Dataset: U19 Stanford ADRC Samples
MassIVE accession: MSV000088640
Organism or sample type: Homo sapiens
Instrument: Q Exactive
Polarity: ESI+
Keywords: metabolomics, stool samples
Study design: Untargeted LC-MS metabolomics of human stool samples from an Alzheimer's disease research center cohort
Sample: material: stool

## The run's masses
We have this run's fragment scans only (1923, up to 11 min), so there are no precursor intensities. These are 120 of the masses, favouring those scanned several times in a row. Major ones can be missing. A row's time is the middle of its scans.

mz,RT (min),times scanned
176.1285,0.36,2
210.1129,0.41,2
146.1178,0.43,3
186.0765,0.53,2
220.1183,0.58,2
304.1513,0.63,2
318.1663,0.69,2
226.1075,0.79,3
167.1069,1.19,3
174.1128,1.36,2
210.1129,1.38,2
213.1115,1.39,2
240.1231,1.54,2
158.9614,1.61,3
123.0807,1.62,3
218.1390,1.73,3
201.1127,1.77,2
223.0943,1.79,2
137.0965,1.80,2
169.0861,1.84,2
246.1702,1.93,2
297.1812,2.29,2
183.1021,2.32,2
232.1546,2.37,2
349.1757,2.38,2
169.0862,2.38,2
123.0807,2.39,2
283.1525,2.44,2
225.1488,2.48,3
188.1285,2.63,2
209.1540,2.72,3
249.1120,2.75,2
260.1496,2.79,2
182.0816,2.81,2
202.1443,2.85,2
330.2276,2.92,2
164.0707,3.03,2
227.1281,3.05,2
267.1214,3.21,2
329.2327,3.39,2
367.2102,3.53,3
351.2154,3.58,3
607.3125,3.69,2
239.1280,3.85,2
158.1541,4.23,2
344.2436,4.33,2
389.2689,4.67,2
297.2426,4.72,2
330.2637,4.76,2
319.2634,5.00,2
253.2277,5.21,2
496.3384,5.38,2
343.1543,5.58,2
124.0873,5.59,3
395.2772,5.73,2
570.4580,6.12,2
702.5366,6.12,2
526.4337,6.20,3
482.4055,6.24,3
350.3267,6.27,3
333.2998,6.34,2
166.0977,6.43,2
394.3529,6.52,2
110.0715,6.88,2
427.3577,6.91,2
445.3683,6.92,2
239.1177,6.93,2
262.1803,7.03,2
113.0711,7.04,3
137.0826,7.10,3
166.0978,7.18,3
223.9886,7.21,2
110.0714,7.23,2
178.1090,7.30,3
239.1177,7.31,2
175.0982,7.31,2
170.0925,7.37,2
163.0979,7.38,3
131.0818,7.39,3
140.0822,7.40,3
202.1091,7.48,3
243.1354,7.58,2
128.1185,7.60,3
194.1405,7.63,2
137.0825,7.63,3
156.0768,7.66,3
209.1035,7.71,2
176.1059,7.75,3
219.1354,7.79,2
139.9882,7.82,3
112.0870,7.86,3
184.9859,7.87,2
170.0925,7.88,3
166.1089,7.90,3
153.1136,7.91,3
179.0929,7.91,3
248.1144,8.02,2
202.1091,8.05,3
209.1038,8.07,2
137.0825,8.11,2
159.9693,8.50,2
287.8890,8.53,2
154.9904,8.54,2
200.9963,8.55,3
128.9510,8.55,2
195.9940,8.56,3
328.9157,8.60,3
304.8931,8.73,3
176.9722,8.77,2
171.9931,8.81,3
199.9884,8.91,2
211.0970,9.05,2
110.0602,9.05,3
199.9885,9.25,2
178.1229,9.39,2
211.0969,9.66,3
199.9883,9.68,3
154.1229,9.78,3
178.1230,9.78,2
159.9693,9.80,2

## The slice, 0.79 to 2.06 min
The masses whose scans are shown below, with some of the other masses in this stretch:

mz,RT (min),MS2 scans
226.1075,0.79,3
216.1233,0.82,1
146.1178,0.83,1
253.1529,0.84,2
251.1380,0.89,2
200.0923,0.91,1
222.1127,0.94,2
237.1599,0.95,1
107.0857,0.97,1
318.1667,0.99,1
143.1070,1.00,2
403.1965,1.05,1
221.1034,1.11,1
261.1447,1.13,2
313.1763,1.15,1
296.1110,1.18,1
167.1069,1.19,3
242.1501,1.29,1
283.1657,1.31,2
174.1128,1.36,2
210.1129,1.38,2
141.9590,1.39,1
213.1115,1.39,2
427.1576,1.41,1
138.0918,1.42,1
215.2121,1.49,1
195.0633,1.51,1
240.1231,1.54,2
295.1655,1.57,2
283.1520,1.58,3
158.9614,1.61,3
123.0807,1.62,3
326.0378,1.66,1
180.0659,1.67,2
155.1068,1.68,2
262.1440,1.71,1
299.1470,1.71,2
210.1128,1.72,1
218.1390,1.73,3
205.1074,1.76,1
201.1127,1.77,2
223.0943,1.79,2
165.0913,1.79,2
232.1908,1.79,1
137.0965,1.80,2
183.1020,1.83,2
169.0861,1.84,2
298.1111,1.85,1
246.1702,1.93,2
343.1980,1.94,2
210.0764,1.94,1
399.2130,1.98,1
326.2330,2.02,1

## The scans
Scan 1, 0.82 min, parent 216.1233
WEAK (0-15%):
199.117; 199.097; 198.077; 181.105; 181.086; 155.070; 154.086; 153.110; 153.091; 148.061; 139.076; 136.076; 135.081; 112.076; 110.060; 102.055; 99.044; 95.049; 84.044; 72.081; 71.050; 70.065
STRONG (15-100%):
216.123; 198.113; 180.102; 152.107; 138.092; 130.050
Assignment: The ion is C10H18NO4+.
Peak assignments: 70.065: C4H8N+ (loss of C6H10O4); 72.081: C4H10N+ (loss of C6H8O4); 84.044: C4H6NO+ (loss of C6H12O3); 99.044: C5H7O2+ (loss of C5H11NO2); 102.055: C4H8NO2+ (loss of C6H10O2); 130.050: C5H8NO3+ (loss of C5H10O); 135.081: C9H11O+; 136.076: C8H10NO+; 138.092: C8H12NO+ (loss of C2H6O3); 139.076: C8H11O2+ (loss of C2H7NO2); 148.061: C5H10NO4+ (loss of C5H8); 152.107: C9H14NO+ (loss of CH2O2 + H2O); 153.091: C9H13O2+ (loss of CH5NO2); 155.070: C8H11O3+ (loss of C2H7NO); 180.102: C10H14NO2+ (loss of 2 H2O); 181.086: C10H13O3+ (loss of H2O + NH3); 198.113: C10H16NO3+ (loss of H2O); 199.097: C10H15O4+ (loss of NH3); 216.123: C10H18NO4+ precursor

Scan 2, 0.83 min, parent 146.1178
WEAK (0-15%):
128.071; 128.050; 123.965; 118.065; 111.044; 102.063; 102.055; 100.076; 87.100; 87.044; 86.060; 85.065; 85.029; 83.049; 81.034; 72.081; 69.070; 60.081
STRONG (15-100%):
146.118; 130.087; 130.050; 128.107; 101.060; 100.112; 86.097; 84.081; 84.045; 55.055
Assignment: The ion is C7H16NO2+.
Peak assignments: 55.055: C4H7+ (loss of C3H9NO2); 60.081: C3H10N+ (loss of C4H6O2); 69.070: C5H9+ (loss of C2H7NO2); 72.081: C4H10N+ (loss of C3H6O2); 83.049: C5H7O+; 84.045: C4H6NO+; 84.081: C5H10N+ (loss of C2H6O2); 85.065: C5H9O+ (loss of C2H7NO); 86.060: C4H8NO+ (loss of C3H8O); 86.097: C5H12N+ (loss of C2H4O2); 87.044: C4H7O2+ (loss of C3H9N); 100.076: C5H10NO+ (loss of C2H6O); 100.112: C6H14N+ (loss of CH2O2); 101.060: C5H9O2+ (loss of C2H7N); 102.055: C4H8NO2+ (loss of C3H8); 128.107: C7H14NO+ (loss of H2O); 130.087: C6H12NO2+ (loss of CH4); 146.118: C7H16NO2+ precursor

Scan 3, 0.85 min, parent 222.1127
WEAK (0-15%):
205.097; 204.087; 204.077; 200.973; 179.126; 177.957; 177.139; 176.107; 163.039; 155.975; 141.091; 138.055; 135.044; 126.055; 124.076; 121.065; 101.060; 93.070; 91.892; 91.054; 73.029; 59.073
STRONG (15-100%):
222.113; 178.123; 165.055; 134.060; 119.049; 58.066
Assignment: The ion is C12H16NO3+.
Peak assignments: 58.066: C3H8N+ (loss of C9H8O3); 73.029: C3H5O2+ (loss of C9H11NO); 91.054: C7H7+ (loss of C5H9NO3); 93.070: C7H9+ (loss of C5H7NO3); 101.060: C5H9O2+ (loss of C7H7NO); 119.049: C8H7O+ (loss of C4H9NO2); 121.065: C8H9O+ (loss of C4H7NO2); 124.076: C7H10NO+ (loss of C5H6O2); 126.055: C6H8NO2+ (loss of C6H8O); 134.060: C8H8NO+ (loss of C4H8O2); 135.044: C8H7O2+ (loss of C4H9NO); 138.055: C7H8NO2+ (loss of C5H8O); 141.091: C8H13O2+ (loss of C4H3NO); 163.039: C9H7O3+ (loss of C3H9N); 165.055: C9H9O3+ (loss of C3H7N); 176.107: C11H14NO+ (loss of CH2O2); 178.123: C11H16NO+ (loss of CO2); 222.113: C12H16NO3+ precursor

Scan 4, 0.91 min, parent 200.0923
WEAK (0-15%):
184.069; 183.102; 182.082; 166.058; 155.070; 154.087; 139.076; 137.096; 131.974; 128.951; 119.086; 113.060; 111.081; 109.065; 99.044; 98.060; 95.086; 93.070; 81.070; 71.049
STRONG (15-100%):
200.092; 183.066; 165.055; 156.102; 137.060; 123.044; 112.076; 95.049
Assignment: The ion is C9H14NO4+.
Peak assignments: 71.049: C4H7O+ (loss of C5H7NO3); 81.070: C6H9+ (loss of C3H5NO4); 93.070: C7H9+ (loss of C2H5NO4); 95.049: C6H7O+ (loss of C3H7NO3); 95.086: C7H11+ (loss of C2H3NO4); 98.060: C5H8NO+ (loss of C4H6O3); 99.044: C5H7O2+ (loss of C4H7NO2); 109.065: C7H9O+ (loss of C2H5NO3); 111.081: C7H11O+ (loss of C2H3NO3); 112.076: C6H10NO+ (loss of C3H4O3); 113.060: C6H9O2+ (loss of C3H5NO2); 123.044: C7H7O2+ (loss of C2H7NO2); 137.060: C8H9O2+ (loss of CH5NO2); 139.076: C8H11O2+ (loss of CH3NO2); 154.087: C8H12NO2+ (loss of CH2O2); 155.070: C8H11O3+ (loss of CH3NO); 156.102: C8H14NO2+ (loss of CO2); 165.055: C9H9O3+ (loss of H2O + NH3); 182.082: C9H12NO3+ (loss of H2O); 183.066: C9H11O4+ (loss of NH3); 200.092: C9H14NO4+ precursor

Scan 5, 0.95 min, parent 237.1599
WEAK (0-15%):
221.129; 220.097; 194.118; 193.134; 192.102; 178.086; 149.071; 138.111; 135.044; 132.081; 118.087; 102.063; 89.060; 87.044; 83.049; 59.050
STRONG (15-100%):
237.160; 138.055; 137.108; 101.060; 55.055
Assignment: The ion is C13H21N2O2+.
Peak assignments: 55.055: C4H7+ (loss of C9H14N2O2); 59.050: C3H7O+ (loss of C10H14N2O); 83.049: C5H7O+ (loss of C8H14N2O); 101.060: C5H9O2+ (loss of C8H12N2); 137.108: C8H13N2+ (loss of C5H8O2); 138.055: C7H8NO2+ (loss of C6H13N); 192.102: C11H14NO2+ (loss of C2H7N); 237.160: C13H21N2O2+ precursor

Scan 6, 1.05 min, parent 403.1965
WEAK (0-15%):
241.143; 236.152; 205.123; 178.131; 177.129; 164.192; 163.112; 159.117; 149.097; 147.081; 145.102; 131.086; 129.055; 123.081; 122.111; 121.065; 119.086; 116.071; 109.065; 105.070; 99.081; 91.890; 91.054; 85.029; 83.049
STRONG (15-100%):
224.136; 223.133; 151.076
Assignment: C19H31O9+; most likely C19H30O9 as [M+H]+. No structure assigned.
Peak assignments: 83.049: C5H7O+; 123.081: C8H11O+; 129.055: C6H9O3+; 145.102: C11H13+; 147.081: C10H11O+; 151.076: C9H11O2+; 159.117: C12H15+; 163.112: C11H15O+; 205.123: C13H17O2+ (loss of C6H14O7); 223.133: C13H19O3+ (loss of C6H12O6); 241.143: C13H21O4+ (loss of C6H10O5)

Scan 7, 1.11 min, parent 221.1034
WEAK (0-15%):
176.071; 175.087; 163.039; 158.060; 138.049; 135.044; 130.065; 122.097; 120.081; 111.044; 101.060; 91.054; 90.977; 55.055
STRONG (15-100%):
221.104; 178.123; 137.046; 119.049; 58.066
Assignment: The ion is C10H13N4O2+.
Peak assignments: 58.066: C3H8N+ (loss of C7H5N3O2); 91.054: C7H7+ (loss of C3H6N4O2); 101.060: C5H9O2+ (loss of C5H4N4); 119.049: C8H7O+ (loss of C2H6N4O); 122.097: C8H12N+ (loss of C2HN3O2); 135.044: C8H7O2+ (loss of C2H6N4); 137.046: C5H5N4O+ (loss of C5H8O); 221.104: C10H13N4O2+ precursor

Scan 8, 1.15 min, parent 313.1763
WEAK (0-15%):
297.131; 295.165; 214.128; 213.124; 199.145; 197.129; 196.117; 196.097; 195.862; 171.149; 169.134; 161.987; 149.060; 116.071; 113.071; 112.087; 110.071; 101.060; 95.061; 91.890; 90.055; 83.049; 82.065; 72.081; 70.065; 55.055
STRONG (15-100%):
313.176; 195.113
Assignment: Best ion formula, uncertain: C15H25N2O5+. This ion alone may not settle the call.
Peak assignments: 55.055: C4H7+; 70.065: C4H8N+; 72.081: C4H10N+; 82.065: C5H8N+; 83.049: C5H7O+; 90.055: C3H8NO2+; 95.061: C5H7N2+; 101.060: C5H9O2+; 113.071: C5H9N2O+; 116.071: C5H10NO2+ (loss of C10H15NO3); 149.060: C9H9O2+ (loss of C6H16N2O3); 169.134: C9H17N2O+ (loss of C6H8O4); 171.149: C9H19N2O+ (loss of C6H6O4); 195.113: C10H15N2O2+ (loss of C5H10O3); 196.097: C10H14NO3+ (loss of C5H11NO2); 197.129: C10H17N2O2+ (loss of C5H8O3); 199.145: C10H19N2O2+ (loss of C5H6O3); 213.124: C10H17N2O3+ (loss of C5H8O2); 295.165: C15H23N2O4+ (loss of H2O); 313.176: C15H25N2O5+ precursor

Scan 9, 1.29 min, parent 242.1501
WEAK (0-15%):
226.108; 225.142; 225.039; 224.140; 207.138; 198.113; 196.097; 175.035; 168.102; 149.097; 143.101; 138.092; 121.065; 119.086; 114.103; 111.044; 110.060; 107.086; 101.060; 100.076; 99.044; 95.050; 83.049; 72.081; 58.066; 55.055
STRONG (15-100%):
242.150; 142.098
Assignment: C11H20N3O3+; most likely C11H19N3O3 as [M+H]+. No structure assigned.
Peak assignments: 55.055: C4H7+ (loss of C7H13N3O3); 72.081: C4H10N+ (loss of C7H10N2O3); 101.060: C5H9O2+ (loss of C6H11N3O); 114.103: C5H12N3+ (loss of C6H8O3); 121.065: C8H9O+ (loss of C3H11N3O2); 142.098: C6H12N3O+ (loss of C5H8O2); 198.113: C10H16NO3+ (loss of CH4N2); 224.140: C11H18N3O2+ (loss of H2O); 242.150: C11H20N3O3+ precursor

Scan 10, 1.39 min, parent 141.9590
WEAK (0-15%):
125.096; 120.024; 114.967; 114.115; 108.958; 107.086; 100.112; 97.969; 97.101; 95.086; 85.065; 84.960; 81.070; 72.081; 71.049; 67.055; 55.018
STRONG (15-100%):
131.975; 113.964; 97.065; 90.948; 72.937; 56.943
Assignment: Likely iron adduct ion: FeC3H4NO2+.

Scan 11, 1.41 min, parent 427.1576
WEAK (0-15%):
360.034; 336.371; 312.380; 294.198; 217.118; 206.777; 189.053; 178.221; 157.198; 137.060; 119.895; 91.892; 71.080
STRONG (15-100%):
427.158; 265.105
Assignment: Best ion formula, uncertain: C18H28NaO10+.

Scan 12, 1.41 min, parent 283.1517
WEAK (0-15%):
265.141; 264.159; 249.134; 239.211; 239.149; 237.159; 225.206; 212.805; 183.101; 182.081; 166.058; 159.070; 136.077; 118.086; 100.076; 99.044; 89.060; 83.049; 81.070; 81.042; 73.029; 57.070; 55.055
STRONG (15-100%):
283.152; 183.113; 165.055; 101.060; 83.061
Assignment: Best ion formula, uncertain: C13H24NaO5+. This spectrum alone may not be enough to confirm it.

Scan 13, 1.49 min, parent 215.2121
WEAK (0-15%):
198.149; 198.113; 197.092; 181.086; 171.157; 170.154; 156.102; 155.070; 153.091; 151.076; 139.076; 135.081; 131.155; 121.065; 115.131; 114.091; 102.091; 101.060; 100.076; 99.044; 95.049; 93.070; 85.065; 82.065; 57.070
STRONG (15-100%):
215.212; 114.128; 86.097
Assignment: C12H27N2O+; most likely C12H26N2O as [M+H]+. No structure assigned.
Peak assignments: 57.070: C4H9+ (loss of C8H18N2O); 82.065: C5H8N+; 85.065: C5H9O+ (loss of C7H18N2); 86.097: C5H12N+ (loss of C7H15NO); 93.070: C7H9+; 95.049: C6H7O+; 100.076: C5H10NO+ (loss of C7H17N); 102.091: C5H12NO+ (loss of C7H15N); 114.091: C6H12NO+ (loss of C6H15N); 114.128: C7H16N+ (loss of C5H11NO); 131.155: C7H19N2+ (loss of C5H8O); 170.154: C10H20NO+ (loss of C2H7N); 215.212: C12H27N2O+ precursor

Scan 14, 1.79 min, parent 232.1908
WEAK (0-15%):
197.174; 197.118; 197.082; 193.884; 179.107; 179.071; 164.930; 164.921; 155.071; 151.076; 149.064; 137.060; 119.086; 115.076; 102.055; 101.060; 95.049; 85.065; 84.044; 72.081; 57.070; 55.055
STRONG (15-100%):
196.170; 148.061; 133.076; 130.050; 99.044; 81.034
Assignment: Best ion formula, uncertain: C12H26NO3+.
Peak assignments: 55.055: C4H7+ (loss of C8H19NO3); 57.070: C4H9+ (loss of C8H17NO3); 72.081: C4H10N+ (loss of C8H16O3); 81.034: C5H5O+; 84.044: C4H6NO+; 85.065: C5H9O+ (loss of C7H17NO2); 95.049: C6H7O+; 99.044: C5H7O2+; 101.060: C5H9O2+ (loss of C7H17NO); 102.055: C4H8NO2+ (loss of C8H18O); 115.076: C6H11O2+ (loss of C6H15NO); 119.086: C9H11+; 196.170: C12H22NO+ (loss of 2 H2O)

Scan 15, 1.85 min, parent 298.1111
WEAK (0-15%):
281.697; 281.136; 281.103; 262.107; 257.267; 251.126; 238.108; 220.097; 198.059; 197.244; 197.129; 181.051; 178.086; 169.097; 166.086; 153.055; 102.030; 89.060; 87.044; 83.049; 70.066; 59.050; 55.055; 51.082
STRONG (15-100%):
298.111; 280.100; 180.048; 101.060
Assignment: Best ion formula, uncertain: C14H20NO4S+.
Peak assignments: 55.055: C4H7+; 59.050: C3H7O+; 70.066: C4H8N+; 83.049: C5H7O+; 87.044: C4H7O2+; 101.060: C5H9O2+ (loss of C9H11NO2S); 153.055: C8H9O3+ (loss of C6H11NOS); 166.086: C9H12NO2+ (loss of C5H8O2S); 178.086: C10H12NO2+ (loss of C4H8O2S); 180.048: C9H10NOS+ (loss of C5H10O3); 198.059: C9H12NO2S+ (loss of C5H8O2); 220.097: C12H14NO3+ (loss of C2H6OS); 238.108: C12H16NO4+ (loss of C2H4S); 262.107: C14H16NO4+; 280.100: C14H18NO3S+ (loss of H2O); 298.111: C14H20NO4S+ precursor

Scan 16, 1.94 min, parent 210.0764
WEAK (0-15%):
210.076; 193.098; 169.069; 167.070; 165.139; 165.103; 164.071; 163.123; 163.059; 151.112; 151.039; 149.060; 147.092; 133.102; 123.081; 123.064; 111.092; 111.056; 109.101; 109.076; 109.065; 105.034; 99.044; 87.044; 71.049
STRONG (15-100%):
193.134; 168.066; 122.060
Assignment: C10H12NO4+; most likely C10H11NO4 as [M+H]+. No structure assigned.
Peak assignments: 99.044: C5H7O2+ (loss of C5H5NO2); 105.034: C7H5O+ (loss of C3H7NO3); 122.060: C7H8NO+ (loss of C3H4O3); 123.081: C8H11O+ (loss of C2HNO3); 149.060: C9H9O2+ (loss of CH3NO2); 164.071: C9H10NO2+ (loss of CH2O2); 168.066: C8H10NO3+ (loss of C2H2O); 210.076: C10H12NO4+ precursor

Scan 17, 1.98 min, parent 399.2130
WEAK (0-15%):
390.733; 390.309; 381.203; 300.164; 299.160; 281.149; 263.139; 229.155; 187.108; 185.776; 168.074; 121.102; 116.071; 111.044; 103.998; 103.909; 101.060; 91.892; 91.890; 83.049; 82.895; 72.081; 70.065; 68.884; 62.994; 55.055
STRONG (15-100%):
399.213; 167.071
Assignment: Level 4: C19H30N2O7 | [M+H]+.
Peak assignments: 55.055: C4H7+; 70.065: C4H8N+; 72.081: C4H10N+; 83.049: C5H7O+; 101.060: C5H9O2+; 116.071: C5H10NO2+; 167.071: C9H11O3+; 187.108: C8H15N2O3+; 229.155: C11H21N2O3+ (loss of C8H10O4); 263.139: C14H19N2O3+ (loss of C5H12O4); 281.149: C14H21N2O4+ (loss of C5H10O3); 299.160: C14H23N2O5+ (loss of C5H8O2); 381.203: C19H29N2O6+ (loss of H2O); 399.213: C19H31N2O7+ precursor

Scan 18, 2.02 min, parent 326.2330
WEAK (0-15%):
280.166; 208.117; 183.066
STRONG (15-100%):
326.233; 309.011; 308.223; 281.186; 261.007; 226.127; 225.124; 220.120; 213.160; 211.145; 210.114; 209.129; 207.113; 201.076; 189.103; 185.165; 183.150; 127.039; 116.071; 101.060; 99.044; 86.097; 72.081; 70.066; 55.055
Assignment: C18H32NO4+; most likely C18H31NO4 as [M+H]+. No structure assigned.
Chance of each structure for C18H31NO4 [M+H]+: Tumonoic acid E, CCCCC(C)C=C(C)C(O)C(C)C(=O)N1CCCC1C(=O)O 0.38; something else 0.62
Peak assignments: 55.055: C4H7+; 70.066: C4H8N+; 72.081: C4H10N+; 86.097: C5H12N+; 99.044: C5H7O2+; 101.060: C5H9O2+; 116.071: C5H10NO2+; 127.039: C6H7O3+ (loss of C12H25NO); 183.066: C9H11O4+ (loss of C9H21N); 210.114: C11H16NO3+ (loss of C7H16O); 308.223: C18H30NO3+ (loss of H2O); 326.233: C18H32NO4+ precursor

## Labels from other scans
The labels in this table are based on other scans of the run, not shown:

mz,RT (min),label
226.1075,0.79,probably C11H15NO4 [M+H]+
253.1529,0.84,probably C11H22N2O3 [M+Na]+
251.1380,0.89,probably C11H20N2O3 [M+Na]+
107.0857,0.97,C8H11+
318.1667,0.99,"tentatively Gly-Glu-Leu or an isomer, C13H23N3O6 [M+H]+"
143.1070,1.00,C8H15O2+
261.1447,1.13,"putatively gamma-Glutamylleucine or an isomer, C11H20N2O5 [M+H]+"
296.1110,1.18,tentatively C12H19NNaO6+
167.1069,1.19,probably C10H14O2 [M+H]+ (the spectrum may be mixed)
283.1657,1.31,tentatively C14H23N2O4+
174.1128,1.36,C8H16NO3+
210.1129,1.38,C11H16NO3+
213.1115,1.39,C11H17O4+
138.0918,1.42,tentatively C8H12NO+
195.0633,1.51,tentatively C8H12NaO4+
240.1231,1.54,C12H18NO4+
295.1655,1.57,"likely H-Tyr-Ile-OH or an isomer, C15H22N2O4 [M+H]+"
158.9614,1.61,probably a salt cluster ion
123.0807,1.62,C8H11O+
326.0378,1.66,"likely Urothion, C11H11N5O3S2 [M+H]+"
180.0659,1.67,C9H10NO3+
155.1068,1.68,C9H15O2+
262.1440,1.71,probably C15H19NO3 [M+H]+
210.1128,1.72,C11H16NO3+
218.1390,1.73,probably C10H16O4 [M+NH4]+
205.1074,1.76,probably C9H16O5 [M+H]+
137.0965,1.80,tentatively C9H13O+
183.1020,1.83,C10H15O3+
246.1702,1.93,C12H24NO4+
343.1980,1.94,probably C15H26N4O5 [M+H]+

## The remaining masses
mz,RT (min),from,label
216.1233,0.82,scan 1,C10H18NO4+
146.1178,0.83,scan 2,C7H16NO2+
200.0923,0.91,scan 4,C9H14NO4+
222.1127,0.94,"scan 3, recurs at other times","C12H16NO3+ (perhaps background, or a peak's tail)"
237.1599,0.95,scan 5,C13H21N2O2+
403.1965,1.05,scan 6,probably C19H30O9 [M+H]+
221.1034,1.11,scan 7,C10H13N4O2+
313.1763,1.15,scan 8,tentatively C15H25N2O5+
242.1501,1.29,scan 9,probably C11H19N3O3 [M+H]+
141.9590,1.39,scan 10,probably an iron adduct ion
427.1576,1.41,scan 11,tentatively C18H28NaO10+
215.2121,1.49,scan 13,probably C12H26N2O [M+H]+
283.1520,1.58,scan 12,tentatively C13H24NaO5+
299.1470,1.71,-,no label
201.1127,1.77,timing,probably [M+H]+ of the molecule that gives 218.1390 (C10H16O4)
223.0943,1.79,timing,probably [M+Na]+ of the molecule that gives 218.1390 (C10H16O4)
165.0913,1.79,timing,probably [M+H-2H2O]+ of the molecule that gives 218.1390 (C10H16O4)
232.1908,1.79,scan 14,tentatively C12H26NO3+
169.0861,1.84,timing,probably [M+H-2H2O]+ of the molecule that gives 205.1074 (C9H16O5)
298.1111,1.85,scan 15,tentatively C14H20NO4S+
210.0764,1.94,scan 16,probably C10H11NO4 [M+H]+
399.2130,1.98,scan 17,probably C19H30N2O7 [M+H]+
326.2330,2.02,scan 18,probably C18H31NO4 [M+H]+

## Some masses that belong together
- At 1.73 min, 4 masses probably come from one molecule, C10H16O4: 218.1390 [M+NH4]+, 201.1127 [M+H]+, 223.0943 [M+Na]+ and 165.0913 [M+H-2H2O]+.
- At 1.76 min, 2 masses probably come from one molecule, C9H16O5: 205.1074 [M+H]+ and 169.0861 [M+H-2H2O]+.